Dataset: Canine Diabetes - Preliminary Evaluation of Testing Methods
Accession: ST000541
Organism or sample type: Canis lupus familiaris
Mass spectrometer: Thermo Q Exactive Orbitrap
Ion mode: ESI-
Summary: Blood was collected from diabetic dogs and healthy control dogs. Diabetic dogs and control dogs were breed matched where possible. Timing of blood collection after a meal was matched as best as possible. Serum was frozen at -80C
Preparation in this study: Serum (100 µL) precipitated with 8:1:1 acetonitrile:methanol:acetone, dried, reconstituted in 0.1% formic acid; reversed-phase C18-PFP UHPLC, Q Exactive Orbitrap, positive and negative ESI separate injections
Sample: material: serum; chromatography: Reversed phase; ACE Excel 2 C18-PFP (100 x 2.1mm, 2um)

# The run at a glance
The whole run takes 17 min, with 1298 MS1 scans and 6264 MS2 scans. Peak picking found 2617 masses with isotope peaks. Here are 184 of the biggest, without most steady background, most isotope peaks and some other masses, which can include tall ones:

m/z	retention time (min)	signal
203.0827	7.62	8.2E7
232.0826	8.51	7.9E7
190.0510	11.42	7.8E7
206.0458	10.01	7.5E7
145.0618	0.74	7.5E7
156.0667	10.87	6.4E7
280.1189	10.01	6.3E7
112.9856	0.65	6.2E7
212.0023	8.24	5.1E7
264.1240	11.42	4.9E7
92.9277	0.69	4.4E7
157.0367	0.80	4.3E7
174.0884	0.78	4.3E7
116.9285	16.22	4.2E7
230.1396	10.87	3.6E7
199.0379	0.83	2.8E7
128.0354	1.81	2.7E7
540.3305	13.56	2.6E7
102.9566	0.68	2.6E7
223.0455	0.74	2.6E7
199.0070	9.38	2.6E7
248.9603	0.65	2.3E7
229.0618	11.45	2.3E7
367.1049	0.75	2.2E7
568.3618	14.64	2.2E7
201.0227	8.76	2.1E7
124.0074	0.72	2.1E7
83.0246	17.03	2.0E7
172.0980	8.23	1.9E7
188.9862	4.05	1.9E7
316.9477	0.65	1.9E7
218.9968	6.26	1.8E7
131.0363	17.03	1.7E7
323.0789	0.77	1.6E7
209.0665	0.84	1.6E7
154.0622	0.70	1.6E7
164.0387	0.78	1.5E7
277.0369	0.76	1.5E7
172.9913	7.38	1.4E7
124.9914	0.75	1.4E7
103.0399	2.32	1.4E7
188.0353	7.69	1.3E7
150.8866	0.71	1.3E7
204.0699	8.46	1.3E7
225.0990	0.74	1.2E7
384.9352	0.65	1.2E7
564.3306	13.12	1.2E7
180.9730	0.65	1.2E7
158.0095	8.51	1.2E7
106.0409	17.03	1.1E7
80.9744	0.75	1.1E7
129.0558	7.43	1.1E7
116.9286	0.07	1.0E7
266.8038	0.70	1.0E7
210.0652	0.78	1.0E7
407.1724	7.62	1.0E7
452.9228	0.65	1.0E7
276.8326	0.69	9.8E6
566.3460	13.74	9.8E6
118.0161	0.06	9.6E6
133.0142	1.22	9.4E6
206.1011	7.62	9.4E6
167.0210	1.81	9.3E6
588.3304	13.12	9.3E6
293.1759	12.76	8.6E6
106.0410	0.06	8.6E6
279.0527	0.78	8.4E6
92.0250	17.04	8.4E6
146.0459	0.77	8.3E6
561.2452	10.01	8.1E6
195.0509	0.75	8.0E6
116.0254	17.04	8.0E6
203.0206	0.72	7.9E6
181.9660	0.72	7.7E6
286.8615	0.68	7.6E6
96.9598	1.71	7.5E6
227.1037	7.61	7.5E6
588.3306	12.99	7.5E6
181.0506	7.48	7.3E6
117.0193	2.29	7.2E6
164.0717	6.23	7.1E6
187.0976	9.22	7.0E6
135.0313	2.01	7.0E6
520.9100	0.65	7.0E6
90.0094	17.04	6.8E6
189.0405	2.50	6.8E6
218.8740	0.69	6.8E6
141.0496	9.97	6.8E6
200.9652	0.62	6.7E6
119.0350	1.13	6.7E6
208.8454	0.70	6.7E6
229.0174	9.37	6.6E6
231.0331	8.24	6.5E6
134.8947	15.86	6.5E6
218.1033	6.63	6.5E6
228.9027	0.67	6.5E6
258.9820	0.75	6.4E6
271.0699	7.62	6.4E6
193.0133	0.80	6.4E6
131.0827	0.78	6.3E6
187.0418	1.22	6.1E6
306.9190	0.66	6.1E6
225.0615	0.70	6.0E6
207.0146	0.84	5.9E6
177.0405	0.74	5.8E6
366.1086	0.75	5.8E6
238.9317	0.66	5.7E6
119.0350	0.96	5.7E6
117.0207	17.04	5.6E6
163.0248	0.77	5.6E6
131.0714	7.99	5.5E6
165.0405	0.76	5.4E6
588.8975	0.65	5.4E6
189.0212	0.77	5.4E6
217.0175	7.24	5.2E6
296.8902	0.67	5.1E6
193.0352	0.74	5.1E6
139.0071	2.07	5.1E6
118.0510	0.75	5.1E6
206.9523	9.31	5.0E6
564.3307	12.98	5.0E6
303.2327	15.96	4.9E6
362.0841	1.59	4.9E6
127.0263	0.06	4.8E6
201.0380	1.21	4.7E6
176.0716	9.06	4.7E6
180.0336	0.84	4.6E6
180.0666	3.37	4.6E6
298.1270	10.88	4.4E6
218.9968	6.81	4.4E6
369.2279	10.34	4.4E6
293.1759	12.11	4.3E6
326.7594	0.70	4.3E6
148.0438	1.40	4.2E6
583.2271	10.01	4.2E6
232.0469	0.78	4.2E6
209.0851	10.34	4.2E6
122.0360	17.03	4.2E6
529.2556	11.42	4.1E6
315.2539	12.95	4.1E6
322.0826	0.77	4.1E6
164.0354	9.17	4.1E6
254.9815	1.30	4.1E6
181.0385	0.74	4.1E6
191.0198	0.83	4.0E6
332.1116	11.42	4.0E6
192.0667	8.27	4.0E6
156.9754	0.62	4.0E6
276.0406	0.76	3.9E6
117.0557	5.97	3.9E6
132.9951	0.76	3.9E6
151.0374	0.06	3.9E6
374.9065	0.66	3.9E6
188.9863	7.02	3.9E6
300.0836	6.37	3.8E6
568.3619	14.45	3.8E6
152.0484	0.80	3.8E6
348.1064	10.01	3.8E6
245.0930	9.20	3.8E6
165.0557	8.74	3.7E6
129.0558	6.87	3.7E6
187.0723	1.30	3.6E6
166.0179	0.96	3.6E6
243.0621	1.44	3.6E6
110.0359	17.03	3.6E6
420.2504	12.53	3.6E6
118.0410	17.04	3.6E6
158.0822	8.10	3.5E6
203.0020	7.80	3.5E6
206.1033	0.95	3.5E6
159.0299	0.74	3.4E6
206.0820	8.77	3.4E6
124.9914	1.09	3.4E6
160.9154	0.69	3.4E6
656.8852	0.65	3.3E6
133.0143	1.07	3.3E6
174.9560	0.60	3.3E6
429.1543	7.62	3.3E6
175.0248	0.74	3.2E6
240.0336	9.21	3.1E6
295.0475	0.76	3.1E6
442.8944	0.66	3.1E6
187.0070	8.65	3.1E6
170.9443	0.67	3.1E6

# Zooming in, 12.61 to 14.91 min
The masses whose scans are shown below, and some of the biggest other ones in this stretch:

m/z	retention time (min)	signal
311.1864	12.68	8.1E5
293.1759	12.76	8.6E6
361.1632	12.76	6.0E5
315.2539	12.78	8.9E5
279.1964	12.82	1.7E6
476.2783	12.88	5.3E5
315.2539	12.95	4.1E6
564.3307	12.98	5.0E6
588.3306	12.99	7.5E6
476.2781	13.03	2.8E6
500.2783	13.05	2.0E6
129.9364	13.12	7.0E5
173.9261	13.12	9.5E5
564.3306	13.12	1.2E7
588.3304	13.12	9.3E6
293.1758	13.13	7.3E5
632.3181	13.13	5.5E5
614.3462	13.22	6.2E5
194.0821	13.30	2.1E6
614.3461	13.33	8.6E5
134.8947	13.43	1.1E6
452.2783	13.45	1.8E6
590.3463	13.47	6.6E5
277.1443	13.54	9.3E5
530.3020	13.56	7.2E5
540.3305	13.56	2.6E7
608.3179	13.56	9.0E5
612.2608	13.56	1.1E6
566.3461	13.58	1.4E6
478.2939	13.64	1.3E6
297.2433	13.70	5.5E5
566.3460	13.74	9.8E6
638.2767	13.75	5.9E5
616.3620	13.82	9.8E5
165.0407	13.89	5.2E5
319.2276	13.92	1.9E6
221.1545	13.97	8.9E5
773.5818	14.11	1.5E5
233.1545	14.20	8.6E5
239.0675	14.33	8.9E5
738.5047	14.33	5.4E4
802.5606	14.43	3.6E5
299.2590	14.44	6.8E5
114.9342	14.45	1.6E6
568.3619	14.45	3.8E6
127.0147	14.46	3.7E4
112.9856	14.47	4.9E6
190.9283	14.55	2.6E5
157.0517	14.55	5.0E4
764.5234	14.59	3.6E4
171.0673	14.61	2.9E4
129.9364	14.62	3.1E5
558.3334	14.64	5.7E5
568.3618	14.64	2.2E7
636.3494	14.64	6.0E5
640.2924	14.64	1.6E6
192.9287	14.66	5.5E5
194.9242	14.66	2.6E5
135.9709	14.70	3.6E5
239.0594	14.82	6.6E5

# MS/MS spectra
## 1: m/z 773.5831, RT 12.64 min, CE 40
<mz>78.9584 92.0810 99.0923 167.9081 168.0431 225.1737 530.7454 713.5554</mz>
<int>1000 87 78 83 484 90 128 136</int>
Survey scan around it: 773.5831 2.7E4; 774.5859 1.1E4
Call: C42H82N2O8P-; most likely C41H81N2O6P as [M+HCOO]-. No structure assigned.
Peak assignments: 168.0431 C4H11NO4P-; 99.0923 C5H11N2-; 78.9584 O3P-

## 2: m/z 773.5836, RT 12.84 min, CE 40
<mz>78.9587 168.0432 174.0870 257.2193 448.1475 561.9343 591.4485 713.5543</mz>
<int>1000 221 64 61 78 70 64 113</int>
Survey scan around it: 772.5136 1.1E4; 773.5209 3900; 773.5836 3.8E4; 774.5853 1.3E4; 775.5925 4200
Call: C42H82N2O8P-; most likely C41H81N2O6P as [M+HCOO]-. No structure assigned.
Peak assignments: 168.0432 C4H11NO4P-; 78.9587 O3P-

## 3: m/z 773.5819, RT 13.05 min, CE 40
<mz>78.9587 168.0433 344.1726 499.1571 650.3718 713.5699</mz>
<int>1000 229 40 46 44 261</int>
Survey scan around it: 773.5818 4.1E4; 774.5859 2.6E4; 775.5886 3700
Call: C42H82N2O8P-; most likely C41H81N2O6P as [M+HCOO]-. No structure assigned. Likely class: Sphingolipids.
Peak assignments: 168.0433 C4H11NO4P-; 78.9587 O3P-

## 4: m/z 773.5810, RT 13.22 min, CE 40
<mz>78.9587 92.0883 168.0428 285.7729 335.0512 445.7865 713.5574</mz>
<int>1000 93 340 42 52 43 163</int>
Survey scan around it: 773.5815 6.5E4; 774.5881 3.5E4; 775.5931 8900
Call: C42H82N2O8P-; most likely C41H81N2O6P as [M+HCOO]-. No structure assigned. Likely class: Sphingolipids.
Peak assignments: 168.0428 C4H11NO4P-; 78.9587 O3P-

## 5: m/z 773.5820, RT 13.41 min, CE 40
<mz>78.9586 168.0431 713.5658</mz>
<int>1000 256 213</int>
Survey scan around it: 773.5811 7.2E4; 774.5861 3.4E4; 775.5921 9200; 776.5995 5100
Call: C42H82N2O8P-; most likely C41H81N2O6P as [M+HCOO]-. No structure assigned. Likely class: Sphingolipids.
Peak assignments: 168.0431 C4H11NO4P-; 78.9586 O3P-

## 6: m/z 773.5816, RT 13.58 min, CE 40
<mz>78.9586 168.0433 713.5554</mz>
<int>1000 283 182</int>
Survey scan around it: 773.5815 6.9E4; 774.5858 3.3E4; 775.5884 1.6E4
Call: C42H82N2O8P-; most likely C41H81N2O6P as [M+HCOO]-. No structure assigned. Likely class: Sphingolipids.
Peak assignments: 168.0433 C4H11NO4P-; 78.9586 O3P-

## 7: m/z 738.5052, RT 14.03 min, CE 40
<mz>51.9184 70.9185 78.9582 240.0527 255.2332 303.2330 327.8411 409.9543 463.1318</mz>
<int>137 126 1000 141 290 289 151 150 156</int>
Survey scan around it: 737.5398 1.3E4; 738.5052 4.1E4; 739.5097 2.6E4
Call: Probably PE 36:4, C41H74NO8P, as [M-H]-. This scan alone may not settle the call.
Peak assignments: 303.2330 C20H31O2-; 255.2332 C16H31O2-; 78.9582 O3P-

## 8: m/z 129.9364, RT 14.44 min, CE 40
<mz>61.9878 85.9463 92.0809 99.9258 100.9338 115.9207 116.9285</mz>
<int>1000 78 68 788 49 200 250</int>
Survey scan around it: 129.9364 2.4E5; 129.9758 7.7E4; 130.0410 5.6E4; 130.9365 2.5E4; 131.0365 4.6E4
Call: Likely inorganic or metal-containing ion.

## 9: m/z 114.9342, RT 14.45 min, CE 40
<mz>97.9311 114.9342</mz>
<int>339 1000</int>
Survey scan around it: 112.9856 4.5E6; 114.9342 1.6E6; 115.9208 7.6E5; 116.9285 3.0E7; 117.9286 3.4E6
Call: Likely inorganic or metal-containing ion. This scan alone may not settle the call.

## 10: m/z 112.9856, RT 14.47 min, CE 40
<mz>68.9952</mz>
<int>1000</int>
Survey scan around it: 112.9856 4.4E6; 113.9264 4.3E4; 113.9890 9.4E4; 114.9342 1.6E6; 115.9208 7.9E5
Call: Likely Trifluoroacetic acid, O=C(O)C(F)(F)F (C2HF3O2, [M-H]-). Likely class: Carboxylic acids and derivatives. This scan alone may not settle the call.
Candidates for C2HF3O2 [M-H]-, with the chance of each: Trifluoroacetic acid, O=C(O)C(F)(F)F (0.77); not listed (0.23)
Peak assignments: 68.9952 CF3- (CO2 lost)

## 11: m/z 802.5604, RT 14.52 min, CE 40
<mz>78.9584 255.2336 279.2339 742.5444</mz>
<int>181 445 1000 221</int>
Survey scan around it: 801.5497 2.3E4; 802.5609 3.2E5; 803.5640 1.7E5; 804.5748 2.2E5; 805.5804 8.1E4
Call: C43H81NO10P-; most likely C42H80NO8P as [M+HCOO]-. No structure assigned. Likely class: Glycerophospholipids.
Peak assignments: 279.2339 C18H31O2-; 255.2336 C16H31O2-; 78.9584 O3P-

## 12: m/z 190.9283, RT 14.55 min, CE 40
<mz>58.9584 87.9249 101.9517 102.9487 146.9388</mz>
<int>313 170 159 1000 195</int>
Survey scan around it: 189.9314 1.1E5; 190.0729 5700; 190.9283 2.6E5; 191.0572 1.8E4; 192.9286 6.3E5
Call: Likely inorganic or metal-containing ion.

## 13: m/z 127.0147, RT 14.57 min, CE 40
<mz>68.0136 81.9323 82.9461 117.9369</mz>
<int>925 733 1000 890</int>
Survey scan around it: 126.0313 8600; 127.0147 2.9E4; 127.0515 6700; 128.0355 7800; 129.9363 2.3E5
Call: Likely inorganic or metal-containing ion.

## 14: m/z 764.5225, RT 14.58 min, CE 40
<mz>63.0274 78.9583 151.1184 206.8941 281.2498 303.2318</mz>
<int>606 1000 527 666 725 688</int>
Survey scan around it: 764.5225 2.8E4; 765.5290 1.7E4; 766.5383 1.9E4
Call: Ion formula probably C43H75NO8P-.

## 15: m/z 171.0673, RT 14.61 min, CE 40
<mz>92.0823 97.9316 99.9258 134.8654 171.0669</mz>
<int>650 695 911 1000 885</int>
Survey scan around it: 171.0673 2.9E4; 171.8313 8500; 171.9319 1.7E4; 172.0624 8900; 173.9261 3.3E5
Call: Likely inorganic or metal-containing ion. This scan alone may not settle the call.

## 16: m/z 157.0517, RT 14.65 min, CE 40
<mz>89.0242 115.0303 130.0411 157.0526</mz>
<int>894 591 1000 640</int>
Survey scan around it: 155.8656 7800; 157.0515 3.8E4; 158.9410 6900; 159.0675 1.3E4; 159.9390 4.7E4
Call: Ion formula probably C8H5N4-. This scan alone may not settle the call.
Candidates for C8H6N4 [M-H]-, with the chance of each: [3-(cyanoamino)phenyl]cyanamide, N#CNc1cccc(NC#N)c1 (0.06); [2-(cyanoamino)phenyl]cyanamide, N#CNc1ccccc1NC#N (0.04); not listed (0.90)
Peak assignments: 157.0526 C8H5N4- (precursor); 130.0411 C7H4N3- (HCN lost)

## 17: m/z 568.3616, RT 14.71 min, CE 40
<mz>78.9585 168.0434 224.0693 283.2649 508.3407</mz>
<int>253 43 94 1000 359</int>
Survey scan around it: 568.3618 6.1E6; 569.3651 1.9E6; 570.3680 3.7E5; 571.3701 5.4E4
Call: Level 3: LPC 18:0 | C26H54NO7P | [M+HCOO]-.
Peak assignments: 508.3407 C25H51NO7P- (C2H4O2 lost); 283.2649 C18H35O2-; 224.0693 C7H15NO5P-; 168.0434 C4H11NO4P-; 78.9585 O3P-

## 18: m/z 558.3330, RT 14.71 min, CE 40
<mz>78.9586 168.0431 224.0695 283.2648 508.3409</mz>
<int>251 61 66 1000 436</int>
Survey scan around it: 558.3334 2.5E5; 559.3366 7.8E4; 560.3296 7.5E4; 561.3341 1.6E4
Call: Comes out with scan 17, and the two masses fit one molecule, C26H54NO7P, as [M+HCOO]- there and [M+Cl]- here. Tentatively the lipid LPC 18:0 (C26H54NO7P, [M+Cl]-).
Peak assignments: 283.2648 C18H35O2-

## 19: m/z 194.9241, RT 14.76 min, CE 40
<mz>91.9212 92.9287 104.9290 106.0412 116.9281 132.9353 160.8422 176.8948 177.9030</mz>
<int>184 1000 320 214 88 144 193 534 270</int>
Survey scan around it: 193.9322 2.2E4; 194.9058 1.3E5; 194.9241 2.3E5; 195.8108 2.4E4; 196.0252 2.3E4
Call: Likely inorganic or metal-containing ion.

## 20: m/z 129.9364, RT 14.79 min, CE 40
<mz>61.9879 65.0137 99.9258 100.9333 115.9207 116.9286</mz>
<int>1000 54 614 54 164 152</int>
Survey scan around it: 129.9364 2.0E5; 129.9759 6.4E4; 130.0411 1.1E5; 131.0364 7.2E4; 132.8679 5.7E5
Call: Likely inorganic or metal-containing ion.

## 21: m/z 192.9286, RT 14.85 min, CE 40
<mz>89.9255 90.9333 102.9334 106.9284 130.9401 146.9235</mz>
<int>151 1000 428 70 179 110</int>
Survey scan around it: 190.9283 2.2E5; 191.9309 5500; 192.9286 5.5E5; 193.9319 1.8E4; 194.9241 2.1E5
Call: Likely inorganic or metal-containing ion.

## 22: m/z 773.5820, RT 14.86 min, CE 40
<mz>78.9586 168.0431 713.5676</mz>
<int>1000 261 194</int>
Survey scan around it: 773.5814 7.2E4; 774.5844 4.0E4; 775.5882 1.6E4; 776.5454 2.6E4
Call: Tentatively the lipid SM 36:2;O2 (C41H81N2O6P, [M+HCOO]-).
Peak assignments: 168.0431 C4H11NO4P-; 78.9586 O3P-

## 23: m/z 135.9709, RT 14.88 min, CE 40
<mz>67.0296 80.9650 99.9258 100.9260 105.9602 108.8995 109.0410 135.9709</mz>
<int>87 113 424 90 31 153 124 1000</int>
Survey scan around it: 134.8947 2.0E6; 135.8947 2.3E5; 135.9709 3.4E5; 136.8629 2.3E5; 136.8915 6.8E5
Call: C2H2NO4S-; most likely C2H3NO4S as [M-H]-. No structure assigned.

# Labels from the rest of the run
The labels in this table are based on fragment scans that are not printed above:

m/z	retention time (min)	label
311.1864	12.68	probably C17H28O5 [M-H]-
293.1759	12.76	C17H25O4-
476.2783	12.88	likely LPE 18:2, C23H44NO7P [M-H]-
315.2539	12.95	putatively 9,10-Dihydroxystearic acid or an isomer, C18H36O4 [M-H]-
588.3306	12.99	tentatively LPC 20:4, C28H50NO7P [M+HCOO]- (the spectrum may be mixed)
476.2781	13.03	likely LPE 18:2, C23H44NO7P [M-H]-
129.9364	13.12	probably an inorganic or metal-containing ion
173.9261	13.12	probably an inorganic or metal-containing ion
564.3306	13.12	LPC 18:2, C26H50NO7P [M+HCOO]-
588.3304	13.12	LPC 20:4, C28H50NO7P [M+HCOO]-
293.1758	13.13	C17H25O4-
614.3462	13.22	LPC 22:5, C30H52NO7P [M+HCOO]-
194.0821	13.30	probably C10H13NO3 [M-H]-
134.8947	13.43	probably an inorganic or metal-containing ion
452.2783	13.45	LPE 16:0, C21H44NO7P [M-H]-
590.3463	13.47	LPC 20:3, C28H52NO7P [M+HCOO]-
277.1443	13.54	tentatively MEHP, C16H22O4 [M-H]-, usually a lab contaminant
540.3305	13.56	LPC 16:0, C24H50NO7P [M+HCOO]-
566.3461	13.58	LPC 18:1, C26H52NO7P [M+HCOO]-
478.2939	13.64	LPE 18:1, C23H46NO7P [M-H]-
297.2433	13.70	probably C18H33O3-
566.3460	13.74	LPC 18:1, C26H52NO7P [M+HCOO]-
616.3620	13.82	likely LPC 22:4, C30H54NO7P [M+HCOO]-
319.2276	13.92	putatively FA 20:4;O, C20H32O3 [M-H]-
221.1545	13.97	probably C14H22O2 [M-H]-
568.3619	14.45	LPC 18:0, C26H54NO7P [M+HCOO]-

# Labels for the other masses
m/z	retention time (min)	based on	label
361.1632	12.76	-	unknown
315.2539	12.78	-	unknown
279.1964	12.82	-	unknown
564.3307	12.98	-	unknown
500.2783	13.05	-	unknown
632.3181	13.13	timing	probably [M+HCOO+HCOONa]- of the molecule that gives 564.3306 (LPC 18:2)
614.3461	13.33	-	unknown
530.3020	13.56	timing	probably [M+Cl]- of the molecule that gives 540.3305 (LPC 16:0)
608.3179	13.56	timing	probably [M+HCOO+HCOONa]- of the molecule that gives 540.3305 (LPC 16:0)
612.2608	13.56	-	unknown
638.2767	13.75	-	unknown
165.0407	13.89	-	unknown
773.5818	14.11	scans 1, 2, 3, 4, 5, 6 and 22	tentatively SM 36:2;O2, C41H81N2O6P [M+HCOO]-
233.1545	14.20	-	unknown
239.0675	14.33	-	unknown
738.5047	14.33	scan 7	likely PE 36:4, C41H74NO8P [M-H]-
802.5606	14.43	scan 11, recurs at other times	probably C42H80NO8P [M+HCOO]- (perhaps background, or a peak's tail)
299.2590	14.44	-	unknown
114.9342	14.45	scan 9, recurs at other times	probably an inorganic or metal-containing ion (perhaps background, or a peak's tail)
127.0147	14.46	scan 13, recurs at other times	probably an inorganic or metal-containing ion (perhaps background, or a peak's tail)
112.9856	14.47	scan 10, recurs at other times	likely Trifluoroacetic acid, C2HF3O2 [M-H]-, usually a lab contaminant (perhaps background, or a peak's tail)
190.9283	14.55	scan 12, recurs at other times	probably an inorganic or metal-containing ion (perhaps background, or a peak's tail)
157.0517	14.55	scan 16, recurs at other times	tentatively C8H5N4- (perhaps background, or a peak's tail)
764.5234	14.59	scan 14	tentatively C43H75NO8P-
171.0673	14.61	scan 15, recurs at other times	probably an inorganic or metal-containing ion (perhaps background, or a peak's tail)
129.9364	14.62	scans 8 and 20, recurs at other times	probably an inorganic or metal-containing ion (perhaps background, or a peak's tail)
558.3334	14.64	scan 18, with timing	probably [M+Cl]- of the molecule that gives 568.3618 (LPC 18:0)
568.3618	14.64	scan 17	LPC 18:0, C26H54NO7P [M+HCOO]-
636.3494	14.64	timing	probably [M+HCOO+HCOONa]- of the molecule that gives 568.3618 (LPC 18:0)
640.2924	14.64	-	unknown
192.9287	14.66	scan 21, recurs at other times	probably an inorganic or metal-containing ion (perhaps background, or a peak's tail)
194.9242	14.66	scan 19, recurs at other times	probably an inorganic or metal-containing ion (perhaps background, or a peak's tail)
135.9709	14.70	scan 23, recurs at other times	probably C2H3NO4S [M-H]- (perhaps background, or a peak's tail)
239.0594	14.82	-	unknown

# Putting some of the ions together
- At 13.12 min, 2 masses probably come from one molecule, LPC 18:2 (C26H50NO7P): 564.3306 [M+HCOO]- and 632.3181 [M+HCOO+HCOONa]-.
- At 13.56 min, 3 masses probably come from one molecule, LPC 16:0 (C24H50NO7P): 540.3305 [M+HCOO]-, 530.3020 [M+Cl]- and 608.3179 [M+HCOO+HCOONa]-.
- At 14.64 min, 3 masses probably come from one molecule, LPC 18:0 (C26H54NO7P): 568.3618 [M+HCOO]-, 558.3334 [M+Cl]- and 636.3494 [M+HCOO+HCOONa]-.